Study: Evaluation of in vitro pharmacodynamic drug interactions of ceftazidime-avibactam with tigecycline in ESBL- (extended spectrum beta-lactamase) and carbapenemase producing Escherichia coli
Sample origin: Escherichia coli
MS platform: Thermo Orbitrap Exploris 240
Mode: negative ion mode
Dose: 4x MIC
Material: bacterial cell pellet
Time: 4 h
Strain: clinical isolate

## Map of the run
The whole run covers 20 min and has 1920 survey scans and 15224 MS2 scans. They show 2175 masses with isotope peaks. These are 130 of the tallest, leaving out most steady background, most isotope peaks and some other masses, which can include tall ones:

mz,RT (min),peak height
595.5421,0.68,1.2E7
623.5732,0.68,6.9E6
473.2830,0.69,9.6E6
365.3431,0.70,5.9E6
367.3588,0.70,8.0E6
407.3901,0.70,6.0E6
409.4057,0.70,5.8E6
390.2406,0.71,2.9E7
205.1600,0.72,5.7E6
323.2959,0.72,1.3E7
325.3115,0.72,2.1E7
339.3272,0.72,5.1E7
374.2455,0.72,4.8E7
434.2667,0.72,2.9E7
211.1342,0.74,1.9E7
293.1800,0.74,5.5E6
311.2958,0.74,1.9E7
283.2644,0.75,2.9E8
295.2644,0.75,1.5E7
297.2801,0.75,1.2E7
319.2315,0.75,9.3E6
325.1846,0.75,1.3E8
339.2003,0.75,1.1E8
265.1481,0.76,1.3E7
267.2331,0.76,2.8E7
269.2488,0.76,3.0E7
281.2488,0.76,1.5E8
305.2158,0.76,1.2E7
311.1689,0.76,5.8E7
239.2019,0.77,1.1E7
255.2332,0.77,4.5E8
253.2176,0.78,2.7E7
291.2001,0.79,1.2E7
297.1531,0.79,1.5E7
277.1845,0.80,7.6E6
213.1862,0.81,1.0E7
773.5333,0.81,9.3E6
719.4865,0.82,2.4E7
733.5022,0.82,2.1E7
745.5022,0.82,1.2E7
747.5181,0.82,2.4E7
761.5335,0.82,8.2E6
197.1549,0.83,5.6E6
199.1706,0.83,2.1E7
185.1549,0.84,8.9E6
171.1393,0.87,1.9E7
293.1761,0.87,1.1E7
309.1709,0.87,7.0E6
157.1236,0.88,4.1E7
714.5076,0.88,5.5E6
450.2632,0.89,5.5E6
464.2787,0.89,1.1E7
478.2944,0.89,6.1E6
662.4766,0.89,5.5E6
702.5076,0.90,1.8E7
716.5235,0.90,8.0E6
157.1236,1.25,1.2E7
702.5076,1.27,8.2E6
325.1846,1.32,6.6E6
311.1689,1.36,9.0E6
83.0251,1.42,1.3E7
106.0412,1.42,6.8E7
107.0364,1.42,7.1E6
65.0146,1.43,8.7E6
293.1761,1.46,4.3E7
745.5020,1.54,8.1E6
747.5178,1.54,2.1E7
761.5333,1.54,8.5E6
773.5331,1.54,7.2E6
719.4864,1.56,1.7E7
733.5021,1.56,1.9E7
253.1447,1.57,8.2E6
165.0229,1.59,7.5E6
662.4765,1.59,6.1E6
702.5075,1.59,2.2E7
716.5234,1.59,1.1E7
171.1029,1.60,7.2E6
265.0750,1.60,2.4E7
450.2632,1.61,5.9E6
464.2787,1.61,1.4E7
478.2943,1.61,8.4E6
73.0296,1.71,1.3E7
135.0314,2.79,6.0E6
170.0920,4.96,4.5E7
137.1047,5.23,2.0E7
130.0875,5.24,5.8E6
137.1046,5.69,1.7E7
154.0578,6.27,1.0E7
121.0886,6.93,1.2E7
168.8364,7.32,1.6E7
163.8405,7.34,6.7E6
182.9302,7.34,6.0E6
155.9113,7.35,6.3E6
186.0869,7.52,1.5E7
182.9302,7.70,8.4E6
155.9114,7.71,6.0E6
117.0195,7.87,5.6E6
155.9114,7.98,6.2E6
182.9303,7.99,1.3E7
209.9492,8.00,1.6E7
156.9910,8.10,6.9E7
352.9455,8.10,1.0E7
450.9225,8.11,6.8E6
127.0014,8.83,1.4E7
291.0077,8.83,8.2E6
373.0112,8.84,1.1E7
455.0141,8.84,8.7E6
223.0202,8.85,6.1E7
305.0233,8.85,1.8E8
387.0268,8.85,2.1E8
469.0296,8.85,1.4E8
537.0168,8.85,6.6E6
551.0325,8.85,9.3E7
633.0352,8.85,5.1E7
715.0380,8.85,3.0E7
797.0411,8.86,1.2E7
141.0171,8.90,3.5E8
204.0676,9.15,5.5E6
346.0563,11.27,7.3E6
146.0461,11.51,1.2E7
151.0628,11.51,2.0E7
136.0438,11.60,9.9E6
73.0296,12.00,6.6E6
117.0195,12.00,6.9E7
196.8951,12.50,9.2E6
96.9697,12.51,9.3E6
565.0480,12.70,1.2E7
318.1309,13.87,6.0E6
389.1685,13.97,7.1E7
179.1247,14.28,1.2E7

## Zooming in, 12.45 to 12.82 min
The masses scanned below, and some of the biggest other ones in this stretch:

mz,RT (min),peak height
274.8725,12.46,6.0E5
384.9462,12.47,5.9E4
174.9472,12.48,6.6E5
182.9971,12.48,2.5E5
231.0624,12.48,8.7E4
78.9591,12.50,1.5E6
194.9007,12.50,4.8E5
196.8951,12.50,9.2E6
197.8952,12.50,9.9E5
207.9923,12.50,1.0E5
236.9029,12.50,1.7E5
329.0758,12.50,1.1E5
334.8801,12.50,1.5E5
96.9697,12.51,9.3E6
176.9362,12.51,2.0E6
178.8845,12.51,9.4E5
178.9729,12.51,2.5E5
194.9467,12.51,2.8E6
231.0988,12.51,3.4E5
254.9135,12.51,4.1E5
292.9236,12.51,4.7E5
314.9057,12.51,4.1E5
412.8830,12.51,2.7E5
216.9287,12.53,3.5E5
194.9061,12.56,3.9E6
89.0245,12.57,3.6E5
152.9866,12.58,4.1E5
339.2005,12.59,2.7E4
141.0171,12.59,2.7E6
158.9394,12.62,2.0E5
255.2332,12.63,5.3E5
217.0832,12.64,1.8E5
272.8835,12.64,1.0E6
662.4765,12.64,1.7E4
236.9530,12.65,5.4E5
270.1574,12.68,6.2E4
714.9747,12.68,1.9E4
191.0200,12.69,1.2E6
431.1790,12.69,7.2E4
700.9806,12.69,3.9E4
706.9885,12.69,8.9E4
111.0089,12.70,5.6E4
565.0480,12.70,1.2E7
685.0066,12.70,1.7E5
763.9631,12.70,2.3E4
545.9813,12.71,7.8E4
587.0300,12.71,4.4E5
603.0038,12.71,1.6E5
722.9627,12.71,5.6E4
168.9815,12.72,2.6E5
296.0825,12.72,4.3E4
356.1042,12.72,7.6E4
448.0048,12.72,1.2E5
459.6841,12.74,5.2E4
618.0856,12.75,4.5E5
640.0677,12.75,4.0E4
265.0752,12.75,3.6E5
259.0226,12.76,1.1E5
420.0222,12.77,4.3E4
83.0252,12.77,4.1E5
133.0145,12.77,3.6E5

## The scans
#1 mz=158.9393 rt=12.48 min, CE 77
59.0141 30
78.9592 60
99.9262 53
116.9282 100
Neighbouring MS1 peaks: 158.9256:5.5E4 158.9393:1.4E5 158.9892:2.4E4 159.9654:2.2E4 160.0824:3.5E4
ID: Reads as inorganic or metal-containing ion. (p = 0.80)

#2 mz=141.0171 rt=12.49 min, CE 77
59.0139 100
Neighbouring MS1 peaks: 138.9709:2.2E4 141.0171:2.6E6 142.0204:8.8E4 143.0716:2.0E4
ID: Best ion formula, uncertain: C4H6NaO4-. Another ion of the same compound would help confirm this. (p = 0.69).
Peaks: 59.0139: C2H3O2-

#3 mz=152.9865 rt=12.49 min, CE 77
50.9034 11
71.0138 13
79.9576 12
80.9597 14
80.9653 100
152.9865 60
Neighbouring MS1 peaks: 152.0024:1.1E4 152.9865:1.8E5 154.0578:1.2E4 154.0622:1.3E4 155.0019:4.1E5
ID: [M-H]- of C3H6O5S; best candidate, uncertain: 3-Sulfopropanoic acid, O=C(O)CCS(=O)(=O)O. (p = 0.57). Likely class: Organic sulfonic acids and derivatives.
Ranked candidates for C3H6O5S [M-H]-: 3-Sulfopropanoic acid, O=C(O)CCS(=O)(=O)O (57%) | 3-hydroxy-2-oxopropane-1-sulfonic acid, O=C(CO)CS(=O)(=O)O (5%) | none of these (38%)
Peaks: 71.0138: C3H3O2- | 80.9653: HO3S- | 152.9865: precursor

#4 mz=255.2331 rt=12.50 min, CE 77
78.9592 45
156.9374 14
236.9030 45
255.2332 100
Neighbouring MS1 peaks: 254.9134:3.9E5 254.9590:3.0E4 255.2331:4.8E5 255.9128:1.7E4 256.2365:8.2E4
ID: Best ion formula, uncertain: C16H31O2-. Some main peaks are unassigned, so the spectrum may be mixed.

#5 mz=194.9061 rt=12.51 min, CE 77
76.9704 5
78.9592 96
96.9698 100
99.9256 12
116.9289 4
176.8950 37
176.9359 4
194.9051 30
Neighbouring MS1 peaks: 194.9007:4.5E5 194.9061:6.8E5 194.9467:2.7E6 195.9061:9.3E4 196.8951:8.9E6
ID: Reads as inorganic or metal-containing ion. (p = 0.80) The spectrum may be mixed.

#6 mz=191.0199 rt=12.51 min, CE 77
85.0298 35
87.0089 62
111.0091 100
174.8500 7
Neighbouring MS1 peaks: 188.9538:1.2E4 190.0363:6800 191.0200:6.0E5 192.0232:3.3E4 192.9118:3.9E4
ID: [M-H]- of C6H8O7; a weak lead is Citric acid, O=C(O)CC(O)(CC(=O)O)C(=O)O or something close to it. (p = 0.64). Likely class: Carboxylic acids and derivatives.
Ranked candidates for C6H8O7 [M-H]-: Citric acid, O=C(O)CC(O)(CC(=O)O)C(=O)O (43%) | none of these (57%)
Peaks: 85.0298: C4H5O2- | 87.0089: C3H3O3- | 111.0091: C5H3O3-

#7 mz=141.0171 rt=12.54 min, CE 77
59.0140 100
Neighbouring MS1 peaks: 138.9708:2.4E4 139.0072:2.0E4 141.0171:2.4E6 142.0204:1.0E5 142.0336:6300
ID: Best ion formula, uncertain: C4H6NaO4-. Another ion of the same compound would help confirm this. (p = 0.80).
Peaks: 59.0140: C2H3O2-

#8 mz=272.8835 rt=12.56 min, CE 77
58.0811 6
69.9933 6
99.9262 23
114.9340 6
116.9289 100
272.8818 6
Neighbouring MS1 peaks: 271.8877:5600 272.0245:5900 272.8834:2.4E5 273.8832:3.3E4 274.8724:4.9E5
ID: Reads as inorganic or metal-containing ion. (p = 0.65)

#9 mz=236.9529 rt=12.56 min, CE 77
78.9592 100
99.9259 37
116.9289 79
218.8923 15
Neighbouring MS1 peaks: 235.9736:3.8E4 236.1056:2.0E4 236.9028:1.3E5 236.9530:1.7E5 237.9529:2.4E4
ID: Reads as inorganic or metal-containing ion. This scan alone may not settle the call. (p = 0.78)

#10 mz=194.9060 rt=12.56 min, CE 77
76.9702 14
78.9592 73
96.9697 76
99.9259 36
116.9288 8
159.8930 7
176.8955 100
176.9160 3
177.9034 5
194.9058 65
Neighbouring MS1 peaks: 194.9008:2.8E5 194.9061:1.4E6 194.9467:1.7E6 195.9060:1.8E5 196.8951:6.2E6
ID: Reads as inorganic or metal-containing ion. (p = 0.80) The spectrum may be mixed.

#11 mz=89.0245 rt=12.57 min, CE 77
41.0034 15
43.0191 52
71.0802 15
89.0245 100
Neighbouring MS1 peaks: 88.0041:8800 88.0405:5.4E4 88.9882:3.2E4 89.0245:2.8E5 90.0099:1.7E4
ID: Composition C3H5O3-; not identified further. (p = 1.00).
Peaks: 41.0034: C2HO- | 43.0191: C2H3O- | 89.0245: precursor

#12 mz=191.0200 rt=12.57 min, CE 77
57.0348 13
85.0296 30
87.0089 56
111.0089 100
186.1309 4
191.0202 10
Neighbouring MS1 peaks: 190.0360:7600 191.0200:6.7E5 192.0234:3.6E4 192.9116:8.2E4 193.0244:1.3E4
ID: [M-H]- of C6H8O7; best candidate, uncertain: Citric acid, O=C(O)CC(O)(CC(=O)O)C(=O)O. (p = 0.51). Likely class: Carboxylic acids and derivatives.
Ranked candidates for C6H8O7 [M-H]-: Citric acid, O=C(O)CC(O)(CC(=O)O)C(=O)O (51%) | none of these (49%)
Peaks: 57.0348: C3H5O- | 85.0296: C4H5O2- | 87.0089: C3H3O3- | 111.0089: C5H3O3- | 191.0202: precursor

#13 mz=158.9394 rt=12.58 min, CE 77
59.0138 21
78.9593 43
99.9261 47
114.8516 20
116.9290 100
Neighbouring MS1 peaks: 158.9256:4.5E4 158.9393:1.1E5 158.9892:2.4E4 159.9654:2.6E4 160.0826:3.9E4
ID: Reads as inorganic or metal-containing ion. (p = 0.80)

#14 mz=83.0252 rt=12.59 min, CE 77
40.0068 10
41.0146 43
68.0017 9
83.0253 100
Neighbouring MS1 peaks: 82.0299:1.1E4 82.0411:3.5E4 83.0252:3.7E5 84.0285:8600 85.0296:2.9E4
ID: C3H3N2O-; most likely C3H4N2O as [M-H]-. No structure assigned. (p = 0.99).
Ranked candidates for C3H4N2O [M-H]-: N-cyanoacetamide, CC(=O)NC#N (43%) | none of these (57%)
Peaks: 68.0017: C2N2O-• | 83.0253: precursor

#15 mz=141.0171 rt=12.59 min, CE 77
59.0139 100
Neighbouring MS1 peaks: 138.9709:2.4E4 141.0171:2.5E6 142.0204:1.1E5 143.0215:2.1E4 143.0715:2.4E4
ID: Best ion formula, uncertain: C4H6NaO4-. Another ion of the same compound would help confirm this. (p = 0.81).
Peaks: 59.0139: C2H3O2-

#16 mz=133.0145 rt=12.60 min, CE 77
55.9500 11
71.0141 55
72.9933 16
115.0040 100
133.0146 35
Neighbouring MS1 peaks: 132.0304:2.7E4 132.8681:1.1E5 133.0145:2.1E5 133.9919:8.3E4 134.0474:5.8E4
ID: Composition C4H5O5-; not identified further. (p = 1.00).
Peaks: 71.0141: C3H3O2- | 72.9933: C2HO3- | 115.0040: C4H3O4- | 133.0146: precursor

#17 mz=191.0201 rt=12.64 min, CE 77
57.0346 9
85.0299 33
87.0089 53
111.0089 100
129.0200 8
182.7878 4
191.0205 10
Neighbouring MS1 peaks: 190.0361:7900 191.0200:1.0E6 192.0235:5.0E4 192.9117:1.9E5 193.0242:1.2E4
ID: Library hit: Citric acid; C6H8O7; [M-H]-; O=C(O)CC(O)(CC(=O)O)C(=O)O. (Carboxylic acids and derivatives).
Peaks: 57.0346: C3H5O- | 85.0299: C4H5O2- | 87.0089: C3H3O3- | 111.0089: C5H3O3- | 129.0200: C5H5O4- | 191.0205: precursor

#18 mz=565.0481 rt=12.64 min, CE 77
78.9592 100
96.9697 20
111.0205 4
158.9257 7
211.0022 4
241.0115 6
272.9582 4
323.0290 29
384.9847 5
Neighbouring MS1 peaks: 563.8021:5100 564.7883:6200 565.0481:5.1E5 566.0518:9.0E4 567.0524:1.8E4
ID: Uridine diphosphate glucose, C15H24N2O17P2, [M-H]-, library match (level 2). SMILES O=c1ccn(C2OC(COP(=O)(O)OP(=O)(O)OC3OC(CO)C(O)C(O)C3O)C(O)C2O)c(=O)[nH]1 Isomers are not excluded. Class: Nucleosides, nucleotides, and analogues > Pyrimidine nucleotides.
Peaks: 78.9592: O3P- | 96.9697: H2O4P- | 111.0205: C4H3N2O2- | 211.0022: C5H8O7P- | 241.0115: C6H10O8P- | 323.0290: C9H12N2O9P- | 384.9847: C9H11N2O11P2-

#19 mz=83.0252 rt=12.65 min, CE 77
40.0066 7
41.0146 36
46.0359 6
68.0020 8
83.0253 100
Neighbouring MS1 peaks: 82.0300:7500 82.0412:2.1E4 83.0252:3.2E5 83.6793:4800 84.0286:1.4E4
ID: C3H3N2O-; most likely C3H4N2O as [M-H]-. No structure assigned. (p = 0.98).
Ranked candidates for C3H4N2O [M-H]-: N-cyanoacetamide, CC(=O)NC#N (43%) | none of these (57%)
Peaks: 68.0020: C2N2O-• | 83.0253: precursor

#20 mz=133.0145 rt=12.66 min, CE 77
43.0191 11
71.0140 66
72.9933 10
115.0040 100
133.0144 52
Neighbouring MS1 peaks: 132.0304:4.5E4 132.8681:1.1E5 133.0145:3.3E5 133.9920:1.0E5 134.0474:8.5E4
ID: Composition C4H5O5-; not identified further. (p = 1.00).
Peaks: 43.0191: C2H3O- | 71.0140: C3H3O2- | 72.9933: C2HO3- | 115.0040: C4H3O4- | 133.0144: precursor

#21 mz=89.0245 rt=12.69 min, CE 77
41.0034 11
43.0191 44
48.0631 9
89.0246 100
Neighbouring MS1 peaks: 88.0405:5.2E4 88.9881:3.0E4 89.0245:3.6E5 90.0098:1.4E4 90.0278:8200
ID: Composition C3H5O3-; not identified further. (p = 1.00).
Peaks: 41.0034: C2HO- | 43.0191: C2H3O- | 89.0246: precursor

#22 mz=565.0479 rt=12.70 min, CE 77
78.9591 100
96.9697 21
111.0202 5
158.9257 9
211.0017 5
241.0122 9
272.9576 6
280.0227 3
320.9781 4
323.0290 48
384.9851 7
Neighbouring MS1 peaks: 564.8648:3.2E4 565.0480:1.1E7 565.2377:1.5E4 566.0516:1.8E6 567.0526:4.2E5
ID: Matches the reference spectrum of Uridine diphosphate glucose. Formula C15H24N2O17P2, ion [M-H]-, structure C1(COP(=O)(O)OP(=O)(O)OC2OC(CO)C(O)C(O)C2O)OC(n2ccc(=O)[nH]c2=O)C(O)C1O. Stereochemistry is not determined. Belongs to Nucleosides, nucleotides, and analogues > Pyrimidine nucleotides.
Peaks: 78.9591: O3P- | 96.9697: H2O4P- | 111.0202: C4H3N2O2- | 211.0017: C5H8O7P- | 241.0122: C6H10O8P- | 280.0227: C8H11NO8P- | 323.0290: C9H12N2O9P- | 384.9851: C9H11N2O11P2-

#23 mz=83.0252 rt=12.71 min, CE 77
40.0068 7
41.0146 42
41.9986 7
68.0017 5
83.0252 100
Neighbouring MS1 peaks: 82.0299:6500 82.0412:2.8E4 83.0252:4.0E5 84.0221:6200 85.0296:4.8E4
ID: C3H3N2O-; most likely C3H4N2O as [M-H]-. No structure assigned. (p = 0.98).
Ranked candidates for C3H4N2O [M-H]-: N-cyanoacetamide, CC(=O)NC#N (43%) | none of these (57%)
Peaks: 41.9986: CNO- | 68.0017: C2N2O-• | 83.0252: precursor

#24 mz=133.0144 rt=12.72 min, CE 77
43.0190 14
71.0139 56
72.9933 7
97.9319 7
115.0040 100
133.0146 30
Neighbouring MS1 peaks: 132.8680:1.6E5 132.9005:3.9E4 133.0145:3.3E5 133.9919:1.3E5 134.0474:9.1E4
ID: Composition C4H5O5-; not identified further. (p = 1.00).
Peaks: 43.0190: C2H3O- | 71.0139: C3H3O2- | 72.9933: C2HO3- | 115.0040: C4H3O4- | 133.0146: precursor

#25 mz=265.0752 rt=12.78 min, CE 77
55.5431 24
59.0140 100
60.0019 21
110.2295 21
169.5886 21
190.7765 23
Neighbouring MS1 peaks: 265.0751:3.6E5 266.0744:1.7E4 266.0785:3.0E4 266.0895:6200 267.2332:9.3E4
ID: Best ion formula, uncertain: C10H17O6S-. This scan alone may not settle the call.

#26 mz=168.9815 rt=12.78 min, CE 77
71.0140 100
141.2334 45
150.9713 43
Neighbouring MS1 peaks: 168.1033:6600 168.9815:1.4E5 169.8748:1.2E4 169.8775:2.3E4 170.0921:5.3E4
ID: C3H5O6S-; most likely C3H6O6S as [M-H]-. No structure assigned. (p = 0.81).
Ranked candidates for C3H6O6S [M-H]-: 3-sulfolactic acid, O=C(O)C(O)CS(=O)(=O)O (22%) | none of these (78%)
Peaks: 71.0140: C3H3O2- | 150.9713: C3H3O5S-

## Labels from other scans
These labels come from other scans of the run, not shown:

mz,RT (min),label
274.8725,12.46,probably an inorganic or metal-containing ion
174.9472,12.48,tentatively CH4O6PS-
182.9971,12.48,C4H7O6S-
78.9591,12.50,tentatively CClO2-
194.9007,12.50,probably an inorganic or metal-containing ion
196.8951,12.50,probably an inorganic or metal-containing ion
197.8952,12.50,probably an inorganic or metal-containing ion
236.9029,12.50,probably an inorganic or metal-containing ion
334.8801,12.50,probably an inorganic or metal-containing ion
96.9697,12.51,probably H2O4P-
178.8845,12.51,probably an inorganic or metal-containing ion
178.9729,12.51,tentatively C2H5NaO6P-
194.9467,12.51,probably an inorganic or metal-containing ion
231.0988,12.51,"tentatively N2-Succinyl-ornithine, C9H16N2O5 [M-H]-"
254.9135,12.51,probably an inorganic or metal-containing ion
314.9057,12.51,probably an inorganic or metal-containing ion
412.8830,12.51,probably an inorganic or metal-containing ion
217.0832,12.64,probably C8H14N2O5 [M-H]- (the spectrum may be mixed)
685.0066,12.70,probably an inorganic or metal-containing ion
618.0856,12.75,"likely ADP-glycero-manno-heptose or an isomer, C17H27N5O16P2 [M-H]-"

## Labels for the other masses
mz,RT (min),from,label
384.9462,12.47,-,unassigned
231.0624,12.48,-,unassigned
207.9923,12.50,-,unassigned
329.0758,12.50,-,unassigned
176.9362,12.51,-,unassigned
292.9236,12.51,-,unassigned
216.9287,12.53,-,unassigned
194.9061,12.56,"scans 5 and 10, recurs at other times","probably an inorganic or metal-containing ion (perhaps background, or a peak's tail)"
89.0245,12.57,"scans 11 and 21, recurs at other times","C3H5O3- (perhaps background, or a peak's tail)"
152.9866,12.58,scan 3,"tentatively 3-Sulfopropanoic acid, C3H6O5S [M-H]-"
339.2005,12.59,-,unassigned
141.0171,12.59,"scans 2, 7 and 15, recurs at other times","tentatively C4H6NaO4- (perhaps background, or a peak's tail)"
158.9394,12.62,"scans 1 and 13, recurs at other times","probably an inorganic or metal-containing ion (perhaps background, or a peak's tail)"
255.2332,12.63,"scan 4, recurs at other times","tentatively C16H31O2- (the spectrum may be mixed) (perhaps background, or a peak's tail)"
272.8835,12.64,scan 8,probably an inorganic or metal-containing ion
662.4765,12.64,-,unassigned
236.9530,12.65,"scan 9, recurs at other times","probably an inorganic or metal-containing ion (perhaps background, or a peak's tail)"
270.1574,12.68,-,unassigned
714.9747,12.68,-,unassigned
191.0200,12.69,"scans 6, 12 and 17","putatively Citric acid, C6H8O7 [M-H]-"
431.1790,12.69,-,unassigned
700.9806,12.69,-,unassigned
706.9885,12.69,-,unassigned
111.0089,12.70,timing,probably an in-source fragment of the molecule that gives 191.0200 (putatively Citric acid)
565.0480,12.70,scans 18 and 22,"putatively Uridine diphosphate glucose or an isomer, C15H24N2O17P2 [M-H]-"
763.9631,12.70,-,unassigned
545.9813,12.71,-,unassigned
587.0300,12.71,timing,probably [M+Na-2H]- of the molecule that gives 565.0480 (putatively Uridine diphosphate glucose or an isomer)
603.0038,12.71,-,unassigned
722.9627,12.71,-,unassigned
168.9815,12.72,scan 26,probably C3H6O6S [M-H]-
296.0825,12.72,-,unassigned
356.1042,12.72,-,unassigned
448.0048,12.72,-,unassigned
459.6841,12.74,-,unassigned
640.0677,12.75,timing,probably [M+Na-2H]- of the molecule that gives 618.0856 (likely ADP-glycero-manno-heptose or an isomer)
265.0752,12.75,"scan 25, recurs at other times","tentatively C10H17O6S- (perhaps background, or a peak's tail)"
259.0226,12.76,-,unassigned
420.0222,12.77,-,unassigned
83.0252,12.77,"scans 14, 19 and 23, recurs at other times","probably C3H4N2O [M-H]- (perhaps background, or a peak's tail)"
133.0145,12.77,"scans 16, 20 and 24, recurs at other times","C4H5O5- (perhaps background, or a peak's tail)"

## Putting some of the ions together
- At 12.69 min, 2 masses probably come from one molecule, putatively Citric acid (C6H8O7): 191.0200 [M-H]- and 111.0089 fragment.
- At 12.70 min, 2 masses probably come from one molecule, putatively Uridine diphosphate glucose or an isomer (C15H24N2O17P2): 565.0480 [M-H]- and 587.0300 [M+Na-2H]-.
- At 12.75 min, 2 masses probably come from one molecule, likely ADP-glycero-manno-heptose or an isomer (C17H27N5O16P2): 618.0856 [M-H]- and 640.0677 [M+Na-2H]-.